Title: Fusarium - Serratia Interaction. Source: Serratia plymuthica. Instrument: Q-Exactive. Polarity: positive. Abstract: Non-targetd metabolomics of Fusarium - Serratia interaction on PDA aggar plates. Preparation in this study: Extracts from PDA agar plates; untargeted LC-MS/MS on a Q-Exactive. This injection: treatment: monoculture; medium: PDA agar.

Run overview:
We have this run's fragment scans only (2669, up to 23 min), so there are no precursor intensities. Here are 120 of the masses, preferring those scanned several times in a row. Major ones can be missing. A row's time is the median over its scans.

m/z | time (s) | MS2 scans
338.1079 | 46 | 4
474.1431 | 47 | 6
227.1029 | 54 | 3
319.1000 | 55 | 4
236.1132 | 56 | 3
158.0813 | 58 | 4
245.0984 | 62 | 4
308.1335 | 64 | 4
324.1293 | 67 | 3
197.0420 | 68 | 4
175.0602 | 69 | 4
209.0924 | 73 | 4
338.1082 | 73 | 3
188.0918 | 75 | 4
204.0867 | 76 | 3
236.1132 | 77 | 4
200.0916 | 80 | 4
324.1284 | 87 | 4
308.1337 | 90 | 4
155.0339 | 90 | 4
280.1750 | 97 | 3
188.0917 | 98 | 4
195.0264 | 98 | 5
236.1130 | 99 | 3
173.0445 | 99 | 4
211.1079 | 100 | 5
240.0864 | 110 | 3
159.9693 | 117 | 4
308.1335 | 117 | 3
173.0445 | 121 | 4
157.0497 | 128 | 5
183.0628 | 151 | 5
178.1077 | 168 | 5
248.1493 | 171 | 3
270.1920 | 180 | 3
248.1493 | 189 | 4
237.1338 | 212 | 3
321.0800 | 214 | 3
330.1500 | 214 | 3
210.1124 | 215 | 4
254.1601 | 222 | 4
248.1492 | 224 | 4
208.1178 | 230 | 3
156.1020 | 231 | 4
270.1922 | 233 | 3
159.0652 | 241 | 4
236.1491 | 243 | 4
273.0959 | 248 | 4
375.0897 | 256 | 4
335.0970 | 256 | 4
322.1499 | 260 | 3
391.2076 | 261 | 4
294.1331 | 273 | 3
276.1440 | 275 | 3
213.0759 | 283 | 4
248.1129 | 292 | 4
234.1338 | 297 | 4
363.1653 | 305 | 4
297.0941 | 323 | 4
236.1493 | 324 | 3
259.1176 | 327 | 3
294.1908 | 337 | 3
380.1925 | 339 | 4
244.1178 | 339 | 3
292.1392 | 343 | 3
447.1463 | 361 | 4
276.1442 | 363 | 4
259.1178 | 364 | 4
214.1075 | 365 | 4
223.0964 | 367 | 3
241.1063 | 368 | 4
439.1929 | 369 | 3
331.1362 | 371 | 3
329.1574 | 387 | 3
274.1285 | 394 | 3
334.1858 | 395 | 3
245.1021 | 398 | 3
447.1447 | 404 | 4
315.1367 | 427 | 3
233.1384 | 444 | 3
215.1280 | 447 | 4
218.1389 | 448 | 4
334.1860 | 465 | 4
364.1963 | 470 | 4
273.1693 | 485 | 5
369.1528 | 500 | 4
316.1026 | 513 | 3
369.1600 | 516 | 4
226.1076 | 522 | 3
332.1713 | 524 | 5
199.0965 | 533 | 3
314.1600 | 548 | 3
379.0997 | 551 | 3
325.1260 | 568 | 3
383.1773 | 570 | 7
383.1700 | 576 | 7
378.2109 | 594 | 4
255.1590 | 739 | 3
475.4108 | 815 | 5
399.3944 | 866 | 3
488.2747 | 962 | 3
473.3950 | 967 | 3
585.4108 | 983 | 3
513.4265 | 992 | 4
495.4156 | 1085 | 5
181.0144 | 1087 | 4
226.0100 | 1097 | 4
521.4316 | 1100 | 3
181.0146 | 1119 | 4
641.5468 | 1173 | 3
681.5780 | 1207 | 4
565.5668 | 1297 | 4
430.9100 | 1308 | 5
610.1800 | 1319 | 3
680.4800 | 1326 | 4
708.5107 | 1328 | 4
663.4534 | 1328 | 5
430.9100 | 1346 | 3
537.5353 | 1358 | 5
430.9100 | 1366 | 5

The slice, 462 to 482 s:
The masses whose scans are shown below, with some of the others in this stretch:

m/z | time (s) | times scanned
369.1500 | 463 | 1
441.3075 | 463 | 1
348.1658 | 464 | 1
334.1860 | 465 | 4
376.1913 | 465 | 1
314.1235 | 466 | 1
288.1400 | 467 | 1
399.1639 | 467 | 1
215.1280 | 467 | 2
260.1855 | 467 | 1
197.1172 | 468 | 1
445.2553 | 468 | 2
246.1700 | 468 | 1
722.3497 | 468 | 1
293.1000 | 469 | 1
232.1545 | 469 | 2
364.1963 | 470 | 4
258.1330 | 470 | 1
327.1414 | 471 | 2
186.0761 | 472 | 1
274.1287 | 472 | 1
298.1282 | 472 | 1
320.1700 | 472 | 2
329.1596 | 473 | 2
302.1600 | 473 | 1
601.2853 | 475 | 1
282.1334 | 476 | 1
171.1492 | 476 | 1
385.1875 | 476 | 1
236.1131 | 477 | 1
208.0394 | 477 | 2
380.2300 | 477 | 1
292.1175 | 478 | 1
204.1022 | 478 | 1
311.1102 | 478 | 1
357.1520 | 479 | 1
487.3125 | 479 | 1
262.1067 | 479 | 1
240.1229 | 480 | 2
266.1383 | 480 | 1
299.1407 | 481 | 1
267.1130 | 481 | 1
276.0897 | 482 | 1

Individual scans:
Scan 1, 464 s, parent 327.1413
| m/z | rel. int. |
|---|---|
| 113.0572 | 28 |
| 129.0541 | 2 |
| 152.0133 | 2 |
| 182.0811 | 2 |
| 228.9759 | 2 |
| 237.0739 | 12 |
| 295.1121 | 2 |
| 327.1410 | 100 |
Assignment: Tentative composition C14H24NaO7+.
Assigned peaks:
- m/z 327.1410 C14H24NaO7+ (precursor)
- m/z 237.0739 C10H14NaO5+ (loss of C4H10O2)
- m/z 129.0541 C6H9O3+ (loss of C8H15NaO4)
- m/z 113.0572 C4H10NaO2+

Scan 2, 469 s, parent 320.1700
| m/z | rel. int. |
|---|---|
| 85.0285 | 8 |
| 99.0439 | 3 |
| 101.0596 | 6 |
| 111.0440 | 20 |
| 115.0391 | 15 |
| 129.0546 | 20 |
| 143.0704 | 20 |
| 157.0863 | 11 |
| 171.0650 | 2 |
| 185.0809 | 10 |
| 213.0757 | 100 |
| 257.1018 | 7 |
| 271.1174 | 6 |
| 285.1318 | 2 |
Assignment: Composition C14H26NO7+; not identified further. This scan alone may not settle the call. Much of the strong signal is not assigned to this ion.

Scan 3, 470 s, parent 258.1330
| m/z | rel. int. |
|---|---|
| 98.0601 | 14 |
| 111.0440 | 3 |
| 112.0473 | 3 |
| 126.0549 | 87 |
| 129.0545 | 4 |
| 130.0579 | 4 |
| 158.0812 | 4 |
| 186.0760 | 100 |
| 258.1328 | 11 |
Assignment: Tentative formulas, best first: C12H20NO5+, score 0.72. Assuming C12H20NO5+: assigned ions: 186.0760 C8H12NO4+, 129.0545 C6H9O3+, 126.0549 C6H8NO2+, 98.0601 C5H8NO+. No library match.

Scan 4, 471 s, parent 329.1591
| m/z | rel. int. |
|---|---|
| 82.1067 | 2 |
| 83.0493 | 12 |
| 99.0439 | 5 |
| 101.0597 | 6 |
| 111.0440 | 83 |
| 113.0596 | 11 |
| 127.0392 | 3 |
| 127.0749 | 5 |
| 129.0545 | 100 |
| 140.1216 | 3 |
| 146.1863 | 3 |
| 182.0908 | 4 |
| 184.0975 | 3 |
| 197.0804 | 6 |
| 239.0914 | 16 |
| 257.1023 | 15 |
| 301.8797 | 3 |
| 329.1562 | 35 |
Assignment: Tentative composition C16H25O7+.
Assigned peaks:
- m/z 329.1562 C16H25O7+ (precursor)
- m/z 257.1023 C12H17O6+ (loss of C4H8O)
- m/z 239.0914 C12H15O5+ (loss of C4H10O2)
- m/z 197.0804 C10H13O4+ (loss of C6H12O3)
- m/z 129.0545 C6H9O3+
- m/z 127.0749 C7H11O2+
- m/z 113.0596 C6H9O2+
- m/z 111.0440 C6H7O2+
- m/z 101.0597 C5H9O2+
- m/z 99.0439 C5H7O2+
- m/z 83.0493 C5H7O+

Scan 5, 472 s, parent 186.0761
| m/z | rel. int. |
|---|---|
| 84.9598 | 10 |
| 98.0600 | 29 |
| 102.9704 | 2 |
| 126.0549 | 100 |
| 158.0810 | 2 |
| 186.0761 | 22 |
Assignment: Likely formula C8H11NO4 ([M+H]+, ion C8H12NO4+).
Assigned peaks:
- m/z 186.0761 C8H12NO4+ (precursor)
- m/z 126.0549 C6H8NO2+ (loss of C2H4O2)
- m/z 98.0600 C5H8NO+ (loss of C3H4O3)
Possible structures for C8H11NO4 [M+H]+ (probability):
- methyl 2-(1-methyl-2-oxopyrrolidin-3-yl)-2-oxoacetate, COC(=O)C(=O)C1CCN(C)C1=O: 0.07
- (4-methoxy-1-methyl-5-oxo-2H-pyrrol-2-yl) acetate, COC1=CC(OC(C)=O)N(C)C1=O: 0.03
- not listed: 0.90

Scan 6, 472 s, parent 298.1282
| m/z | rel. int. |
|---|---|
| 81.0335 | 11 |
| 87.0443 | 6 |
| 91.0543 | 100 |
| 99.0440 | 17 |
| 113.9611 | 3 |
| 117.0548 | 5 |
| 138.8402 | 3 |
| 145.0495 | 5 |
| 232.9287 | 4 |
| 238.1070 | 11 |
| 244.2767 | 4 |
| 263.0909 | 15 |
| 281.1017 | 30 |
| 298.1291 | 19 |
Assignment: Likely formula C14H16O6 ([M+NH4]+, ion C14H20NO6+).
Assigned peaks:
- m/z 298.1291 C14H20NO6+ (precursor)
- m/z 281.1017 C14H17O6+ (loss of NH3)
- m/z 263.0909 C14H15O5+ (loss of H2O + NH3)
- m/z 238.1070 C12H16NO4+ (loss of C2H4O2)
- m/z 145.0495 C6H9O4+ (loss of C8H11NO2)
- m/z 117.0548 C5H9O3+ (loss of C9H11NO3)
- m/z 99.0440 C5H7O2+ (loss of C9H13NO4)
- m/z 91.0543 C7H7+
- m/z 87.0443 C4H7O2+
- m/z 81.0335 C5H5O+

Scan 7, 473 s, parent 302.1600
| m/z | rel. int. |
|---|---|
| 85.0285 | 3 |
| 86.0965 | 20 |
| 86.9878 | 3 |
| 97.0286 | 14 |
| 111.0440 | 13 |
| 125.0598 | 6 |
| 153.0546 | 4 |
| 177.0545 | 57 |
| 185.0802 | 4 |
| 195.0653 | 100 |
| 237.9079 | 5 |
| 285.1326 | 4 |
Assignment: Tentative composition C14H24NO6+. Another ion of the same compound would help confirm this. Much of the strong signal is not assigned to this ion.

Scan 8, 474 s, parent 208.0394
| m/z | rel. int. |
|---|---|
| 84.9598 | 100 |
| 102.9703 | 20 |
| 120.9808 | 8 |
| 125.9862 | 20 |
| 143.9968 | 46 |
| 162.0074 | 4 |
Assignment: Probably not a sample metabolite as such: calcium adduct ion, CaC7H10N3O2+.

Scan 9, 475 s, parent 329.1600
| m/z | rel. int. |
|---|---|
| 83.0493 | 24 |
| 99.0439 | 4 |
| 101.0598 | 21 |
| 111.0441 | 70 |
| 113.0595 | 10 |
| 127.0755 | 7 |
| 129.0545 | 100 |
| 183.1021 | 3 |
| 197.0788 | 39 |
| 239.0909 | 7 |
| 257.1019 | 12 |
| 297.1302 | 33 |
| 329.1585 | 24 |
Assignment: Tentative composition C16H25O7+.
Assigned peaks:
- m/z 329.1585 C16H25O7+ (precursor)
- m/z 257.1019 C12H17O6+ (loss of C4H8O)
- m/z 239.0909 C12H15O5+ (loss of C4H10O2)
- m/z 129.0545 C6H9O3+
- m/z 127.0755 C7H11O2+
- m/z 113.0595 C6H9O2+
- m/z 111.0441 C6H7O2+
- m/z 101.0598 C5H9O2+
- m/z 99.0439 C5H7O2+
- m/z 83.0493 C5H7O+

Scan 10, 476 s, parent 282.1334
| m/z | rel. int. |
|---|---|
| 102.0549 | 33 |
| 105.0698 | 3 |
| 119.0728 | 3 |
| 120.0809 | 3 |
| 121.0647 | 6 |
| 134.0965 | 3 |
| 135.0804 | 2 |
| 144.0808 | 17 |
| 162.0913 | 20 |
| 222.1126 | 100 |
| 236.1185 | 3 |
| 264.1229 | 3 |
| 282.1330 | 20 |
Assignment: Likely formula C14H19NO5 ([M+H]+, ion C14H20NO5+).
Assigned peaks:
- m/z 282.1330 C14H20NO5+ (precursor)
- m/z 222.1126 C12H16NO3+ (loss of C2H4O2)
- m/z 162.0913 C10H12NO+ (loss of C4H8O4)
- m/z 144.0808 C10H10N+ (loss of C4H10O5)
- m/z 121.0647 C8H9O+ (loss of C6H11NO4)
- m/z 102.0549 C4H8NO2+ (loss of C10H12O3)
Possible structures for C14H19NO5 [M+H]+ (probability):
- COC(=O)C(CO)NC(Cc1ccccc1)C(=O)OC (in silico): 0.14
- not listed: 0.86

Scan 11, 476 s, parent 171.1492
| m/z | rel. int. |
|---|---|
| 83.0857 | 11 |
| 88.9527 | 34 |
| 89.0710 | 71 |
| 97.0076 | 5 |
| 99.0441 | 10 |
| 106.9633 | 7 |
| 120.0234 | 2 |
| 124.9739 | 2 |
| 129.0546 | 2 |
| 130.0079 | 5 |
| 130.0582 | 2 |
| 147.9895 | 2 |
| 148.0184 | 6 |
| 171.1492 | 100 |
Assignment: Likely formula C9H18N2O ([M+H]+, ion C9H19N2O+). This scan alone may not settle the call.
Assigned peaks:
- m/z 171.1492 C9H19N2O+ (precursor)
- m/z 89.0710 C3H9N2O+ (loss of C6H10)
- m/z 83.0857 C6H11+ (loss of C3H8N2O)

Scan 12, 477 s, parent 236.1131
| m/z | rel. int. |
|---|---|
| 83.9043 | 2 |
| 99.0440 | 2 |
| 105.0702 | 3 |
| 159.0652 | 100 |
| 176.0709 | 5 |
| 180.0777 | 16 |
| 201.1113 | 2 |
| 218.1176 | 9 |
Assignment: Likely triacetin, CC(=O)OCC(COC(C)=O)OC(C)=O or a close isomer (C9H14O6, [M+NH4]+).
Assigned peaks:
- m/z 159.0652 C7H11O4+ (loss of C2H7NO2)
Possible structures for C9H14O6 [M+NH4]+ (probability):
- triacetin, CC(=O)OCC(COC(C)=O)OC(C)=O: 0.39
- 1,1-diacetyloxypropan-2-yl acetate, CC(=O)OC(C)C(OC(C)=O)OC(C)=O: 0.04
- not listed: 0.57

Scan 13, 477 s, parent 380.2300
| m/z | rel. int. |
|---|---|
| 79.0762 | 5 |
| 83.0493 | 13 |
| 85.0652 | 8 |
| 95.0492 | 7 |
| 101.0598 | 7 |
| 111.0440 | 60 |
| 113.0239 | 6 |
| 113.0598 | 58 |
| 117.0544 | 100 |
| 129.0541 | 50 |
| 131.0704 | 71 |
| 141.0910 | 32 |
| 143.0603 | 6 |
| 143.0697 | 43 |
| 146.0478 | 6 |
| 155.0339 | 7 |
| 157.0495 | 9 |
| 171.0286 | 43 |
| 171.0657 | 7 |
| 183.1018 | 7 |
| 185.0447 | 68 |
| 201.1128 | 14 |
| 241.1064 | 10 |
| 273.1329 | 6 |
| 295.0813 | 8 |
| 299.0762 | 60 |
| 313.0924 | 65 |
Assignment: By mass alone: 143.0603 C9H7N2+, 141.0910 C8H13O2+, 131.0704 C6H11O3+, 117.0544 C5H9O3+, 113.0598 C6H9O2+, 113.0239 C5H5O3+, 101.0598 C5H9O2+, 95.0492 C6H7O+, 85.0652 C5H9O+, 83.0493 C5H7O+. Formula: undetermined. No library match.

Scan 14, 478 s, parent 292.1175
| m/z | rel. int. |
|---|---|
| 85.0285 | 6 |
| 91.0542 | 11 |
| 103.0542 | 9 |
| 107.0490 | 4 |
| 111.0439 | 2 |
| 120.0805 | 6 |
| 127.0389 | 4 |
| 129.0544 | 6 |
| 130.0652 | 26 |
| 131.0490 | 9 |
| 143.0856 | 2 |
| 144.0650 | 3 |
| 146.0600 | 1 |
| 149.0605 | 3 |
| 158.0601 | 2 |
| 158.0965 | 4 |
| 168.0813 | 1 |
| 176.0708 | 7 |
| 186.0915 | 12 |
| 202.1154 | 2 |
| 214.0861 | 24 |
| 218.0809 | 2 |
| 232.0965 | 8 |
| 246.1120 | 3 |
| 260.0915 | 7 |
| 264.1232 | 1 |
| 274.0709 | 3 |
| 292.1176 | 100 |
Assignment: Composition C15H18NO5+; not identified further. Likely class: Carboxylic acids and derivatives.
Assigned peaks:
- m/z 292.1176 C15H18NO5+ (precursor)
- m/z 264.1232 C14H18NO4+ (loss of CO)
- m/z 260.0915 C14H14NO4+ (loss of CH4O)
- m/z 246.1120 C14H16NO3+ (loss of CH2O2)
- m/z 232.0965 C13H14NO3+ (loss of C2H4O2)
- m/z 218.0809 C12H12NO3+ (loss of C3H6O2)
- m/z 214.0861 C13H12NO2+ (loss of C2H6O3)
- m/z 186.0915 C12H12NO+ (loss of C3H6O4)
- m/z 176.0708 C10H10NO2+ (loss of C5H8O3)
- m/z 168.0813 C12H10N+ (loss of C3H8O5)
- m/z 158.0965 C11H12N+ (loss of C4H6O5)
- m/z 158.0601 C10H8NO+ (loss of C5H10O4)
- m/z 149.0605 C9H9O2+ (loss of C6H9NO3)
- m/z 146.0600 C9H8NO+ (loss of C6H10O4)
- m/z 144.0650 C6H10NO3+ (loss of C9H8O2)
- m/z 143.0856 C11H11+ (loss of C4H7NO5)
- m/z 131.0490 C9H7O+ (loss of C6H11NO4)
- m/z 130.0652 C9H8N+ (loss of C6H10O5)
- m/z 129.0544 C6H9O3+ (loss of C9H9NO2)
- m/z 127.0389 C6H7O3+ (loss of C9H11NO2)
- m/z 120.0805 C8H10N+ (loss of C7H8O5)
- m/z 111.0439 C6H7O2+ (loss of C9H11NO3)
- m/z 107.0490 C7H7O+ (loss of C8H11NO4)
- m/z 103.0542 C8H7+ (loss of C7H11NO5)
- m/z 91.0542 C7H7+
- m/z 85.0285 C4H5O2+

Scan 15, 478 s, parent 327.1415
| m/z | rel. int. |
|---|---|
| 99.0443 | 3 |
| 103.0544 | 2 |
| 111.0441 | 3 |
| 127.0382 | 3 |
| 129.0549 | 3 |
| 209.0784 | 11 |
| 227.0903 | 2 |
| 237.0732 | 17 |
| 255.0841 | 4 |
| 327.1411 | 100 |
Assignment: Tentative composition C14H24NaO7+.
Assigned peaks:
- m/z 327.1411 C14H24NaO7+ (precursor)
- m/z 255.0841 C10H16NaO6+ (loss of C4H8O)
- m/z 237.0732 C10H14NaO5+ (loss of C4H10O2)
- m/z 227.0903 C11H15O5+
- m/z 209.0784 C9H14NaO4+ (loss of C5H10O3)
- m/z 129.0549 C6H9O3+ (loss of C8H15NaO4)
- m/z 127.0382 C6H7O3+
- m/z 111.0441 C6H7O2+
- m/z 103.0544 C8H7+
- m/z 99.0443 C5H7O2+
Possible structures for C14H24O7 [M+Na]+ (probability):
- 2-ethoxyethyl 5-(2-methoxypropanoyloxy)-4-oxohexanoate, CCOCCOC(=O)CCC(=O)C(C)OC(=O)C(C)OC: 0.26
- not listed: 0.74

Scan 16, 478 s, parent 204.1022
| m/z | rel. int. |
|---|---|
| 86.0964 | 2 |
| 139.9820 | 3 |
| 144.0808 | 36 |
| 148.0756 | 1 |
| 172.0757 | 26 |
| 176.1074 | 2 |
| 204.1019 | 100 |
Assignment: Composition C12H14NO2+; not identified further.
Assigned peaks:
- m/z 204.1019 C12H14NO2+ (precursor)
- m/z 176.1074 C11H14NO+ (loss of CO)
- m/z 172.0757 C11H10NO+ (loss of CH4O)
- m/z 144.0808 C10H10N+ (loss of C2H4O2)

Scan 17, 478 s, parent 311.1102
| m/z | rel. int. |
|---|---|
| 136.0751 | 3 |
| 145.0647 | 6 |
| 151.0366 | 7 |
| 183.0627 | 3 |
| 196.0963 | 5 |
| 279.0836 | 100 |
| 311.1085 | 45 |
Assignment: Likely formula C13H20O7 ([M+Na]+, ion C13H20NaO7+). Another ion of the same compound would help confirm this.
Assigned peaks:
- m/z 311.1085 C13H20NaO7+ (precursor)
- m/z 279.0836 C12H16NaO6+ (loss of CH4O)
- m/z 151.0366 C6H8NaO3+ (loss of C7H12O4)
- m/z 145.0647 C10H9O+

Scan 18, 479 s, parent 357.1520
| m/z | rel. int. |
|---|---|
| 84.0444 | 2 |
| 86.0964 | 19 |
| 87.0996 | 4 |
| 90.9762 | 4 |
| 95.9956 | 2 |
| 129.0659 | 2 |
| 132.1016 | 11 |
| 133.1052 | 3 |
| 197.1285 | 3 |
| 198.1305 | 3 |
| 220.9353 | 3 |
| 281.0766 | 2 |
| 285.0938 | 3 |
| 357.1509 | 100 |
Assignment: By mass alone: 129.0659 C5H9N2O2+, 86.0964 C5H12N+, 84.0444 C4H6NO+. Tentative formulas, best first: C13H21N6O6+, score 0.11. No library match.

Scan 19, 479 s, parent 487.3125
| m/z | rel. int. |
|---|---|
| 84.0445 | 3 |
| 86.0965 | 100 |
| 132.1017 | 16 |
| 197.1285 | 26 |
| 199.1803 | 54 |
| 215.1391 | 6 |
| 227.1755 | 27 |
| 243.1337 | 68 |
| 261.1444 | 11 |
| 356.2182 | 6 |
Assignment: Likely formula C23H42N4O7 ([M+H]+, ion C23H43N4O7+).
Assigned peaks:
- m/z 356.2182 C17H30N3O5+ (loss of C6H13NO2)
- m/z 261.1444 C11H21N2O5+
- m/z 243.1337 C11H19N2O4+
- m/z 227.1755 C12H23N2O2+
- m/z 215.1391 C10H19N2O3+
- m/z 199.1803 C11H23N2O+
- m/z 197.1285 C10H17N2O2+
- m/z 132.1017 C6H14NO2+
- m/z 86.0965 C5H12N+

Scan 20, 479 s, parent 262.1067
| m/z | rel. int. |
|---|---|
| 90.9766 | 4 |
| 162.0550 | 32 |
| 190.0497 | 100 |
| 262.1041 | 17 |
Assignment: Tentative composition C12H17NNaO4+. Another ion of the same compound would help confirm this.

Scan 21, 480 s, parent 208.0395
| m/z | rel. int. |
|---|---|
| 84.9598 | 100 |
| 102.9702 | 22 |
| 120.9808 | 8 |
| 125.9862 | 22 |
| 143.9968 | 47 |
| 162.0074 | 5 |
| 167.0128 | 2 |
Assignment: Probably not a sample metabolite as such: calcium adduct ion, CaC7H10N3O2+.

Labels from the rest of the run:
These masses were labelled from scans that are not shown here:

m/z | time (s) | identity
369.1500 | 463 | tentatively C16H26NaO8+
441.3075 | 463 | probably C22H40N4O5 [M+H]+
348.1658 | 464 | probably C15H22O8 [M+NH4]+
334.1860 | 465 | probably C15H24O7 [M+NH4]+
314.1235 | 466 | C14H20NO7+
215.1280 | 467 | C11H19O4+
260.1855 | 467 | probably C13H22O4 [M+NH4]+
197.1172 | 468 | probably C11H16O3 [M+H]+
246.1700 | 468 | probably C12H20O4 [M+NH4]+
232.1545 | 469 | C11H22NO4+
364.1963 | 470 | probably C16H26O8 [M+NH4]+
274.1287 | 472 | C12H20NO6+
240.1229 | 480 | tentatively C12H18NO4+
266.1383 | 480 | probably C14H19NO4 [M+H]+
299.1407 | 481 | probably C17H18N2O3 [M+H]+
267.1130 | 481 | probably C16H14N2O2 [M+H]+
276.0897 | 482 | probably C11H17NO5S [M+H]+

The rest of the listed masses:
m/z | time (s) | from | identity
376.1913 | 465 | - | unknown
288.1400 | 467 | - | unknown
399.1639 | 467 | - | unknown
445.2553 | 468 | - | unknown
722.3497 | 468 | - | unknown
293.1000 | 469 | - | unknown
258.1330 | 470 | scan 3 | unknown
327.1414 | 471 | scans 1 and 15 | tentatively C14H24NaO7+
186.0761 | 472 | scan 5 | probably C8H11NO4 [M+H]+
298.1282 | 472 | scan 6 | probably C14H16O6 [M+NH4]+
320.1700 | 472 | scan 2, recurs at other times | probably C14H26NO7+ (the spectrum may be mixed) (perhaps background, or a peak's tail)
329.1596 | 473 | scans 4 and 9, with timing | probably [M+H-H2O]+ of the molecule that gives 364.1963 (C16H26O8)
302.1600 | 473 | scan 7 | tentatively C14H24NO6+ (the spectrum may be mixed)
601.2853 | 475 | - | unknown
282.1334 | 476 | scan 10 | probably C14H19NO5 [M+H]+
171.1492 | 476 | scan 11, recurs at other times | probably C9H18N2O [M+H]+ (perhaps background, or a peak's tail)
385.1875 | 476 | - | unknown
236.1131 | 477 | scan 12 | likely triacetin or an isomer, C9H14O6 [M+NH4]+
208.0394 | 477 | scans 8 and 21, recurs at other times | probably a calcium adduct ion (perhaps background, or a peak's tail)
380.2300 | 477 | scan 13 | unknown
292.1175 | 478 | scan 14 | C15H18NO5+
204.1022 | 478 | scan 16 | C12H14NO2+
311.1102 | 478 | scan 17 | probably C13H20O7 [M+Na]+
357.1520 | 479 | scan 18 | unknown
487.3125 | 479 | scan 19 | probably C23H42N4O7 [M+H]+
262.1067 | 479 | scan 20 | tentatively C12H17NNaO4+

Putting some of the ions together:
- At 470 s, 2 masses probably come from one molecule, C16H26O8: 364.1963 [M+NH4]+ and 329.1596 [M+H-H2O]+.